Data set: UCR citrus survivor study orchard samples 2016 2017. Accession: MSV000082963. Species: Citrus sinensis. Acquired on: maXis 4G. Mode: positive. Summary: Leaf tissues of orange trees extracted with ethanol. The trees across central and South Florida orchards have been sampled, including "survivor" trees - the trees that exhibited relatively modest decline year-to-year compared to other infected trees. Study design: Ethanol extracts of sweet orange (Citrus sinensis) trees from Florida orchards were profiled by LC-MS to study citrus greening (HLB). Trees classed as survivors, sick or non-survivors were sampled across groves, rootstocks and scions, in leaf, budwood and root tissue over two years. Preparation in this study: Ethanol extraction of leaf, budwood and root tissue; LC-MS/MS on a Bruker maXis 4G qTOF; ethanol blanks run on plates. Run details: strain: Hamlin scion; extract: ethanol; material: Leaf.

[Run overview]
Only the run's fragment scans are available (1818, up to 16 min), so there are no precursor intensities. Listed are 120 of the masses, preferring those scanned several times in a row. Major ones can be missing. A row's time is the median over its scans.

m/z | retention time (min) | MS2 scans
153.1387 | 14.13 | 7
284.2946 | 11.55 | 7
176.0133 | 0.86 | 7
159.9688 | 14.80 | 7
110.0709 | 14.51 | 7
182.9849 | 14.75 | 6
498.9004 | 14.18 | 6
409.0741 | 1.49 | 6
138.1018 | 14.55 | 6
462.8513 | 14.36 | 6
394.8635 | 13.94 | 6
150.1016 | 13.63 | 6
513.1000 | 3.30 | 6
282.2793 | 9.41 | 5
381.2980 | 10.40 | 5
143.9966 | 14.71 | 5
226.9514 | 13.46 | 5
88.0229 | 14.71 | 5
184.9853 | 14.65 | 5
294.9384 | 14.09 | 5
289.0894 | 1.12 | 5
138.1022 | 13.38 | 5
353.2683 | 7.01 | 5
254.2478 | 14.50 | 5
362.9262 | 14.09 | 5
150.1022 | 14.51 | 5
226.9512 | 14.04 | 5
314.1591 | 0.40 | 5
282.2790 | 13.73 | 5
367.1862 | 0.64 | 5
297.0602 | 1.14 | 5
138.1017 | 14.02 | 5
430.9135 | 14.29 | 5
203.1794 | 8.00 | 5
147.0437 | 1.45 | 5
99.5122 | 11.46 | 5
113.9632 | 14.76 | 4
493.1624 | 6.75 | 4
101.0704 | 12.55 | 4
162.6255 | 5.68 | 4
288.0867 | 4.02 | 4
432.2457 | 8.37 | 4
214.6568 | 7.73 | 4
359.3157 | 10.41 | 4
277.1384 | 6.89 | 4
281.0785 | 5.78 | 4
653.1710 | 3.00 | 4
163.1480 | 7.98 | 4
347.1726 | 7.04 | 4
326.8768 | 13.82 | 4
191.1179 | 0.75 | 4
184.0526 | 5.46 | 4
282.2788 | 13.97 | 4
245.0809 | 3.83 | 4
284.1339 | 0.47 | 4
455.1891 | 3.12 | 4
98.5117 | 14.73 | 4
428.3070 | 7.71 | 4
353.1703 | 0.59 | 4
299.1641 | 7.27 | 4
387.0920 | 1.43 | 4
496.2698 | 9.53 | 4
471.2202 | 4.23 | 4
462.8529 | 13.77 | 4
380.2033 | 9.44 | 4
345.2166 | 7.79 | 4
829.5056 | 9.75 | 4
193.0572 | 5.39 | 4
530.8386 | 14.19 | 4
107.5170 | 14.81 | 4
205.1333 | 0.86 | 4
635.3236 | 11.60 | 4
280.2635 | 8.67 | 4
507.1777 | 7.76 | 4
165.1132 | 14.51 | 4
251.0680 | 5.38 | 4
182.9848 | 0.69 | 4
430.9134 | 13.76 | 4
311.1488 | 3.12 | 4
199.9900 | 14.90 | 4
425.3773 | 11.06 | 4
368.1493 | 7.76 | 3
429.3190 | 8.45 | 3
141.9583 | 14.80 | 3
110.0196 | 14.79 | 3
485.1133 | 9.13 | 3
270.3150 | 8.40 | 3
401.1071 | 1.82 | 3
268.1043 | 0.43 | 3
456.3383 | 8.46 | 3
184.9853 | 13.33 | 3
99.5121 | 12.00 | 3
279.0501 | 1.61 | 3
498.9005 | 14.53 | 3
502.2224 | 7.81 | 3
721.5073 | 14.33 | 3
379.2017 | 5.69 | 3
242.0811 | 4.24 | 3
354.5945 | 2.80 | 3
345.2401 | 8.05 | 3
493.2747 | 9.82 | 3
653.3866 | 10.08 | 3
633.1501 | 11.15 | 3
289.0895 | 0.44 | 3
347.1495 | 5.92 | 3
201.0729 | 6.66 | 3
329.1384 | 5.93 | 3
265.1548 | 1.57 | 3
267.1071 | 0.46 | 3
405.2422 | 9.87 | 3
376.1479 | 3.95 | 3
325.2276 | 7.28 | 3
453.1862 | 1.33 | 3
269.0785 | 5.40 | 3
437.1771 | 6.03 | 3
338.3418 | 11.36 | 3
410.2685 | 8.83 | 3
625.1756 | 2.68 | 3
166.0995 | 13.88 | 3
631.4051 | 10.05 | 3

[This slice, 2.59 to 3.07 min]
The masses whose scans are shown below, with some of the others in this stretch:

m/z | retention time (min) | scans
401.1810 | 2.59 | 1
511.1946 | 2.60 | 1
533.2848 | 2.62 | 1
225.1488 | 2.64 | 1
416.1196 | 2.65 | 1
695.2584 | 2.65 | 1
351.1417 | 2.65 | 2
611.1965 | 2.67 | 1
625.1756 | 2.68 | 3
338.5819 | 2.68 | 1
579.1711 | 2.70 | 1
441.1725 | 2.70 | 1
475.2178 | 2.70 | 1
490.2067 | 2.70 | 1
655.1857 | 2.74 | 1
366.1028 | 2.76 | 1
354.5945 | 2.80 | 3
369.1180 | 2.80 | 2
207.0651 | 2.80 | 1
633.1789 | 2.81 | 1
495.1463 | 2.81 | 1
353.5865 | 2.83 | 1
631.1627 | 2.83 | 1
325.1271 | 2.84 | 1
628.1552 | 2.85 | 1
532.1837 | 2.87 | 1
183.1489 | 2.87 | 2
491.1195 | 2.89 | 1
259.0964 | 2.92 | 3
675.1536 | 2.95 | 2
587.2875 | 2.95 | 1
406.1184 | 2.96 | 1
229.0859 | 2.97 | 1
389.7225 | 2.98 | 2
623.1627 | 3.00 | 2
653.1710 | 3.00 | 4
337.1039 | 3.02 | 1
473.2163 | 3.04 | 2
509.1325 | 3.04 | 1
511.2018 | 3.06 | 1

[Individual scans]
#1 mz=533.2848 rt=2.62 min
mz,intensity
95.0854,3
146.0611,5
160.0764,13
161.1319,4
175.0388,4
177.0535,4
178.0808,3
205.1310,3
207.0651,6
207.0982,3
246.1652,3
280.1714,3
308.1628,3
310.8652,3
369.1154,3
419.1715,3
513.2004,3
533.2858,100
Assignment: Fragments with one fitting formula: 161.1319 C12H17+, 95.0854 C7H11+.

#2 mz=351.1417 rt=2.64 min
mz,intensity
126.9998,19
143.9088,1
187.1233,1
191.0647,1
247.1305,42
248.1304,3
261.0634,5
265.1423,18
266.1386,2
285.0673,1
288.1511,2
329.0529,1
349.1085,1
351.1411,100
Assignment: Ion C16H24NaO7+, likely [M+Na]+ of C16H24O7; structure open. (p = 0.86).
Fragment ions:
  126.9998 C3H4NaO4+
  247.1305 C13H20NaO3+
  265.1423 C15H21O4+ loss of CH3NaO3
  351.1411 precursor

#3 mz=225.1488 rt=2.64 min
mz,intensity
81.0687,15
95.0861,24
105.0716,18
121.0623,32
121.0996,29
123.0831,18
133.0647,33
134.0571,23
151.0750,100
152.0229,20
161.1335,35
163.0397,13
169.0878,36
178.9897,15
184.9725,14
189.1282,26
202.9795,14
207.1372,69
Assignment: Ion formula C13H21O3+; adduct and structure open.

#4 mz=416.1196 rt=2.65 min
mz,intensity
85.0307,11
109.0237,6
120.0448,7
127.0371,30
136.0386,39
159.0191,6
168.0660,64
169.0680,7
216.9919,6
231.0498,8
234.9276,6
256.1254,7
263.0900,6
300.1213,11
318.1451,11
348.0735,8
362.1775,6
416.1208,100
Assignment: Not annotated.

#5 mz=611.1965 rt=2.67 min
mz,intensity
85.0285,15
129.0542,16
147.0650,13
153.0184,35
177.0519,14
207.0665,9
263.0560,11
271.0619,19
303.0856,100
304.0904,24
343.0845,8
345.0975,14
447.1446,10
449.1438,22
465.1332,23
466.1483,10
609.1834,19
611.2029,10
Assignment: [M+H]+ of C28H34O15; a weak lead is Hesperidin, COc1ccc(C2CC(=O)c3c(O)cc(OC4OC(COC5OC(C)C(O)C(O)C5O)C(O)C(O)C4O)cc3O2)cc1O or something close to it. (p = 0.62).
Fragment ions:
  85.0285 C4H5O2+
  129.0542 C6H9O3+
  147.0650 C6H11O4+
  153.0184 C7H5O4+
  303.0856 C16H15O6+
  345.0975 C18H17O7+
  447.1446 C26H23O7+
  449.1438 C22H25O10+
  611.2029 precursor

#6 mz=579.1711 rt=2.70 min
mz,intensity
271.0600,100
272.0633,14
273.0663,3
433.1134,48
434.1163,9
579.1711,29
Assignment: [M+H]+ of C27H30O14; a weak lead is Isorhoifolin, CC1OC(OCC2OC(Oc3cc(O)c4c(=O)cc(-c5ccc(O)cc5)oc4c3)C(O)C(O)C2O)C(O)C(O)C1O or something close to it. (p = 0.68).
Fragment ions:
  271.0600 C15H11O5+
  433.1134 C21H21O10+
  579.1711 precursor

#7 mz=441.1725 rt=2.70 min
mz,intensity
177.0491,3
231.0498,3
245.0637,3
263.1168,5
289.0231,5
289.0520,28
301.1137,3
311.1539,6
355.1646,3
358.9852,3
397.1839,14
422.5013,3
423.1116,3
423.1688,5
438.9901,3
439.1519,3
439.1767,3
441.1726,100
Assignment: Ion formula probably C19H30NaO10+. (p = 0.82).
Fragment ions:
  231.0498 C9H11O7+
  245.0637 C8H14NaO7+
  289.0520 C9H14NaO9+
  397.1839 C18H30NaO8+ loss of CO2
  441.1726 precursor

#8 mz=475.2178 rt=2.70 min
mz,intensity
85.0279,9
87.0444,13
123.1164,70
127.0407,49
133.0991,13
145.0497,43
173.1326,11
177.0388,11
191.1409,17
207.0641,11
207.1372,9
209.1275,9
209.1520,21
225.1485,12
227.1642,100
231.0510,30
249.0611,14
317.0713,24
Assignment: Ion C22H35O11+, likely [M+H]+ of C22H34O11; structure open. (p = 0.84).
Fragment ions:
  85.0279 C4H5O2+
  87.0444 C4H7O2+
  123.1164 C9H15+
  145.0497 C6H9O4+
  173.1326 C13H17+
  177.0388 C6H9O6+
  207.0641 C11H11O4+
  207.1372 C13H19O2+
  225.1485 C13H21O3+
  227.1642 C13H23O3+
  249.0611 C9H13O8+

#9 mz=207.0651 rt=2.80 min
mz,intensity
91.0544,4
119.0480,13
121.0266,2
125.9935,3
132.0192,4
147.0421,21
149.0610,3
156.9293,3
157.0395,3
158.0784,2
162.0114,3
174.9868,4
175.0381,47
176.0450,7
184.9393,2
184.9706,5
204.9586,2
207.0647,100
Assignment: Ion C11H11O4+, likely [M+H]+ of C11H10O4; structure open. This scan alone may not settle the call. (p = 0.75).
Fragment ions:
  91.0544 C7H7+
  175.0381 C10H7O3+ loss of CH4O
  207.0647 precursor

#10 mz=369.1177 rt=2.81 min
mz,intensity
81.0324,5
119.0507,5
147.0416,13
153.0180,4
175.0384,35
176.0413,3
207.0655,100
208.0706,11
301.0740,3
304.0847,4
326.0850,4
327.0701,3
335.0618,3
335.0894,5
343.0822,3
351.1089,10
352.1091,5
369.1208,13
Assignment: Ion C17H21O9+, likely [M+H]+ of C17H20O9; structure open. This scan alone may not settle the call. (p = 0.82).
Fragment ions:
  81.0324 C5H5O+
  175.0384 C10H7O3+
  207.0655 C11H11O4+
  369.1208 precursor

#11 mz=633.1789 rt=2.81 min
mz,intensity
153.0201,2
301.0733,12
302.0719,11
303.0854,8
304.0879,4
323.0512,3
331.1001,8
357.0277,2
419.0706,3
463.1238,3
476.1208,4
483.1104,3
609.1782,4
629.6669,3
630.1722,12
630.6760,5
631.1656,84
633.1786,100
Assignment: Ion formula C28H34NaO15+; adduct and structure open.

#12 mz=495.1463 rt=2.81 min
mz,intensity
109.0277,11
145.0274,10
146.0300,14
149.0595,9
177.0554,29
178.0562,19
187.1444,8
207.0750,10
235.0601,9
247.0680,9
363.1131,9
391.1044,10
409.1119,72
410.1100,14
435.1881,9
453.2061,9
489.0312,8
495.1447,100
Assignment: Ion formula probably C21H28NaO12+. This scan alone may not settle the call. (p = 0.80).
Structure candidates for C21H28O12 [M+Na]+, most likely first:
  28% COc1cc(C=CC(=O)OCC2OC(OC(C)(C)C(=O)O)C(O)C(O)C2O)cc(OC)c1O
  72% not listed
Fragment ions:
  109.0277 C6H5O2+
  145.0274 C9H5O2+
  149.0595 C9H9O2+
  177.0554 C10H9O3+
  235.0601 C12H11O5+
  409.1119 C19H21O10+
  495.1447 precursor

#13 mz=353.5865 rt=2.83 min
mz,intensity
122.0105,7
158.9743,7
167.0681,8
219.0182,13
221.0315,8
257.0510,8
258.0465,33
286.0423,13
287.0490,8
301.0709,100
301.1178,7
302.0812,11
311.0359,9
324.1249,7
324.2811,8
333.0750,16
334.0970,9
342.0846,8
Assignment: Unknown.

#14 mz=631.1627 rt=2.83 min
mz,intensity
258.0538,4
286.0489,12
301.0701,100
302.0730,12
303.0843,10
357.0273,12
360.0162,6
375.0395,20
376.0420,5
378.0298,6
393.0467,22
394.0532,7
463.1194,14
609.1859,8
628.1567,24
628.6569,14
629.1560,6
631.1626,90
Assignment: [M+Na]+ of C28H32O15; probably Diosmin, COc1ccc(-c2cc(=O)c3c(O)cc(OC4OC(COC5OC(C)C(O)C(O)C5O)C(O)C(O)C4O)cc3o2)cc1O or a near isomer. (p = 0.74).
Structure candidates for C28H32O15 [M+Na]+, most likely first:
  16% Diosmin, COc1ccc(-c2cc(=O)c3c(O)cc(OC4OC(COC5OC(C)C(O)C(O)C5O)C(O)C(O)C4O)cc3o2)cc1O
  4% COc1ccc(-c2oc3cc(OC4OC(CO)C(O)C(O)C4OC4OC(C)C(O)C(O)C4O)cc(O)c3c(=O)c2O)cc1
  3% 7-O-[alpha-rhamnosyl-(1->2)-glucosyl]chrysoeriol, COc1cc(-c2cc(=O)c3c(O)cc(OC4OC(CO)C(O)C(O)C4OC4OC(C)C(O)C(O)C4O)cc3o2)ccc1O
  77% not listed
Fragment ions:
  301.0701 C16H13O6+
  303.0843 C14H16NaO6+
  357.0273 C8H14NaO14+
  375.0395 C10H15O15+
  463.1194 C20H24NaO11+
  631.1626 precursor

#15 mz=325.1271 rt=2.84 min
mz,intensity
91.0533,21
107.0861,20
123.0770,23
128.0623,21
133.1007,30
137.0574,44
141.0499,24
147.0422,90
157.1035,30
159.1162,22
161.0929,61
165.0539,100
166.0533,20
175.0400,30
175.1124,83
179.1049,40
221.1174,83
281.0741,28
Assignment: Ion formula probably C16H21O7+. This scan alone may not settle the call. Much of the strong signal is not assigned to this ion.

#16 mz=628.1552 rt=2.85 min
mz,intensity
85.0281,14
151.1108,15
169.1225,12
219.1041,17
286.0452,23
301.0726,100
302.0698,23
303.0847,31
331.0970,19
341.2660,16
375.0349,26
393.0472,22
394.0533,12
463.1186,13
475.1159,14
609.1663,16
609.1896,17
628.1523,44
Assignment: Fragments with one fitting formula: 169.1225 C10H17O2+, 85.0281 C4H5O2+.

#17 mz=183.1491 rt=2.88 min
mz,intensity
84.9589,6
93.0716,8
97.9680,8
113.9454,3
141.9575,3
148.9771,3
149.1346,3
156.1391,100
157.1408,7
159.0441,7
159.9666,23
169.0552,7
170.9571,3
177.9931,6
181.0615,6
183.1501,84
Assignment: Ion C10H19N2O+, likely [M+H]+ of C10H18N2O; structure open. This scan alone may not settle the call. (p = 0.92).
Fragment ions:
  156.1391 C9H18NO+ loss of HCN
  183.1501 precursor

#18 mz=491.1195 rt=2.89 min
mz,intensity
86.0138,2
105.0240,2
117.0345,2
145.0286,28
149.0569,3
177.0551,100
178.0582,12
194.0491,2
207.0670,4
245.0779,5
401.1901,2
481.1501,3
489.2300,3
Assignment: Ion formula probably C23H23O12+. This scan alone may not settle the call. (p = 0.75).
Fragment ions:
  145.0286 C9H5O2+
  177.0551 C10H9O3+

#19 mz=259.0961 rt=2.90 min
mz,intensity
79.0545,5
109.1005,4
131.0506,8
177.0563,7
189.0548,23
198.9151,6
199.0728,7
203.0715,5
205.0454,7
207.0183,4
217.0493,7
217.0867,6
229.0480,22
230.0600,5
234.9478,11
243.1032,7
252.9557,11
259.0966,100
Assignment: Ion formula probably C15H15O4+.

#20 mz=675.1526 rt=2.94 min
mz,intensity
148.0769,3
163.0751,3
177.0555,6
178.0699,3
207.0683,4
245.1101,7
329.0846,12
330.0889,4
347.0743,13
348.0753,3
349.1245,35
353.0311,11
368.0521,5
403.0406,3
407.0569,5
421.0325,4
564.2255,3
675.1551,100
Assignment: Ion formula C29H32NaO17+; adduct and structure open. (p = 0.98).
Fragment ions:
  163.0751 C10H11O2+
  329.0846 C12H18NaO9+
  347.0743 C15H16NaO8+
  349.1245 C16H22NaO7+
  368.0521 C19H12O8+•
  407.0569 C16H16NaO11+
  675.1551 precursor

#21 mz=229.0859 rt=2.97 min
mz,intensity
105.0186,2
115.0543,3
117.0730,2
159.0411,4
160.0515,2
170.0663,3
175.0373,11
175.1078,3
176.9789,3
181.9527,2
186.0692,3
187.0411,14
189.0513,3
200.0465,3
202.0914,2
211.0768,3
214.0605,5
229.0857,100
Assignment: Ion formula C14H13O3+; adduct and structure open.

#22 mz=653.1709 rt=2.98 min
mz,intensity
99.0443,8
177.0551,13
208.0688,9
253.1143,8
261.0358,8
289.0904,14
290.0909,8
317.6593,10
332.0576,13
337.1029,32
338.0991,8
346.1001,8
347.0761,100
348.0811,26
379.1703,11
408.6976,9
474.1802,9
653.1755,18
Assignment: Ion C29H33O17+, likely [M+H]+ of C29H32O17; structure open. (p = 0.75).
Structure candidates for C29H32O17 [M+H]+, most likely first:
  8% COc1cc(-c2oc3c(OC)c(O)cc(O)c3c(=O)c2OC2OC(COC(=O)CC(C)(O)CC(=O)O)C(O)C(O)C2O)ccc1O
  3% COc1cc(O)c2c(=O)c(OC3OC(COC(=O)CC(C)(O)CC(=O)O)C(O)C(O)C3O)c(-c3cc(OC)c(O)cc3O)oc2c1 (in silico)
  89% not listed
Fragment ions:
  99.0443 C5H7O2+
  177.0551 C10H9O3+
  347.0761 C17H15O8+
  653.1755 precursor

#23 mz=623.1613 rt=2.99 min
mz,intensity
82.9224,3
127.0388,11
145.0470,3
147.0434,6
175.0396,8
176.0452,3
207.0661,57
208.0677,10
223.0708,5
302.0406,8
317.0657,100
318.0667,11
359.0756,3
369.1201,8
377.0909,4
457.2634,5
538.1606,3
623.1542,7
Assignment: Ion formula C28H31O16+; adduct and structure open. This scan alone may not settle the call. (p = 0.92).
Fragment ions:
  127.0388 C6H7O3+
  147.0434 C9H7O2+
  175.0396 C10H7O3+
  317.0657 C16H13O7+
  623.1542 precursor

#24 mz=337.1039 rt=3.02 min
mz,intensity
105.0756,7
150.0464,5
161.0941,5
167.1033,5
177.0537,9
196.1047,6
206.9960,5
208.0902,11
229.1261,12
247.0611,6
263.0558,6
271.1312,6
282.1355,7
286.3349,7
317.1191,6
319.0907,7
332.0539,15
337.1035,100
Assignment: Not annotated.

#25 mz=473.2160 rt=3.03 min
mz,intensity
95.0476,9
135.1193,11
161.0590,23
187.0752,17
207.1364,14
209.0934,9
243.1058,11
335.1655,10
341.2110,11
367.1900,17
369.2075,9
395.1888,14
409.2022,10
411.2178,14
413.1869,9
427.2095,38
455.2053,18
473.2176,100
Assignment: Ion formula C26H33O8+; adduct and structure open. This scan alone may not settle the call.

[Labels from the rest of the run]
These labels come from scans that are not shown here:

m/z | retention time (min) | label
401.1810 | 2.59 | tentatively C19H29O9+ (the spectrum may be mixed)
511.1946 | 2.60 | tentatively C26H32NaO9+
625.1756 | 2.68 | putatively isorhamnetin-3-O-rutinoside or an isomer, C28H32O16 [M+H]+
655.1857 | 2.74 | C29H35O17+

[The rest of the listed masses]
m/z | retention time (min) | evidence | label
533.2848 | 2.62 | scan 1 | unknown
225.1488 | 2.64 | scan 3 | probably C13H21O3+
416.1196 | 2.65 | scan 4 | unknown
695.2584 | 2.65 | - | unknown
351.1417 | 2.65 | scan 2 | probably C16H24O7 [M+Na]+
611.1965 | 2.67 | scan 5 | tentatively Hesperidin or an isomer, C28H34O15 [M+H]+
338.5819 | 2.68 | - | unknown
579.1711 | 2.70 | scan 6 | tentatively Isorhoifolin or an isomer, C27H30O14 [M+H]+
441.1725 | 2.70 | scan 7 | tentatively C19H30NaO10+
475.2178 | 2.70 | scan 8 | probably C22H34O11 [M+H]+
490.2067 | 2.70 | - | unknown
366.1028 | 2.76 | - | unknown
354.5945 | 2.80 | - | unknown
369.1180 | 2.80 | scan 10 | probably C17H20O9 [M+H]+
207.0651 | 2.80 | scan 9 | probably C11H10O4 [M+H]+
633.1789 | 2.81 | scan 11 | probably C28H34NaO15+
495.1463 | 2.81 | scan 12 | tentatively C21H28NaO12+
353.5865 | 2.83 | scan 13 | unknown
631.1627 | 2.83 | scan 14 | likely Diosmin or an isomer, C28H32O15 [M+Na]+
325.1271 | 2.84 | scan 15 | tentatively C16H21O7+ (the spectrum may be mixed)
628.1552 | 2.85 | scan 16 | unknown
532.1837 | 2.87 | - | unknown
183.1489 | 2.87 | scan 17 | probably C10H18N2O [M+H]+
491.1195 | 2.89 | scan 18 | tentatively C23H23O12+
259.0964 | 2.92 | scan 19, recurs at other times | tentatively C15H15O4+ (perhaps background, or a peak's tail)
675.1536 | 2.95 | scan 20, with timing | probably [M+Na]+ of the molecule that gives 653.1710 (C29H32O17)
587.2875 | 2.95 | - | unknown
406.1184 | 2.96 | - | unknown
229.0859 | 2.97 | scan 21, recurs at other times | probably C14H13O3+ (perhaps background, or a peak's tail)
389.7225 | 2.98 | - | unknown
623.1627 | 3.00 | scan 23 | probably C28H31O16+
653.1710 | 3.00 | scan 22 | probably C29H32O17 [M+H]+
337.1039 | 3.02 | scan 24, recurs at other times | unknown (perhaps background, or a peak's tail)
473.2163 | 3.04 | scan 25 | probably C26H33O8+
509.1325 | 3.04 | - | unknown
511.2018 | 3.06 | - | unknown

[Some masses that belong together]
- At 3.00 min, 2 masses probably come from one molecule, C29H32O17: 653.1710 [M+H]+ and 675.1536 [M+Na]+.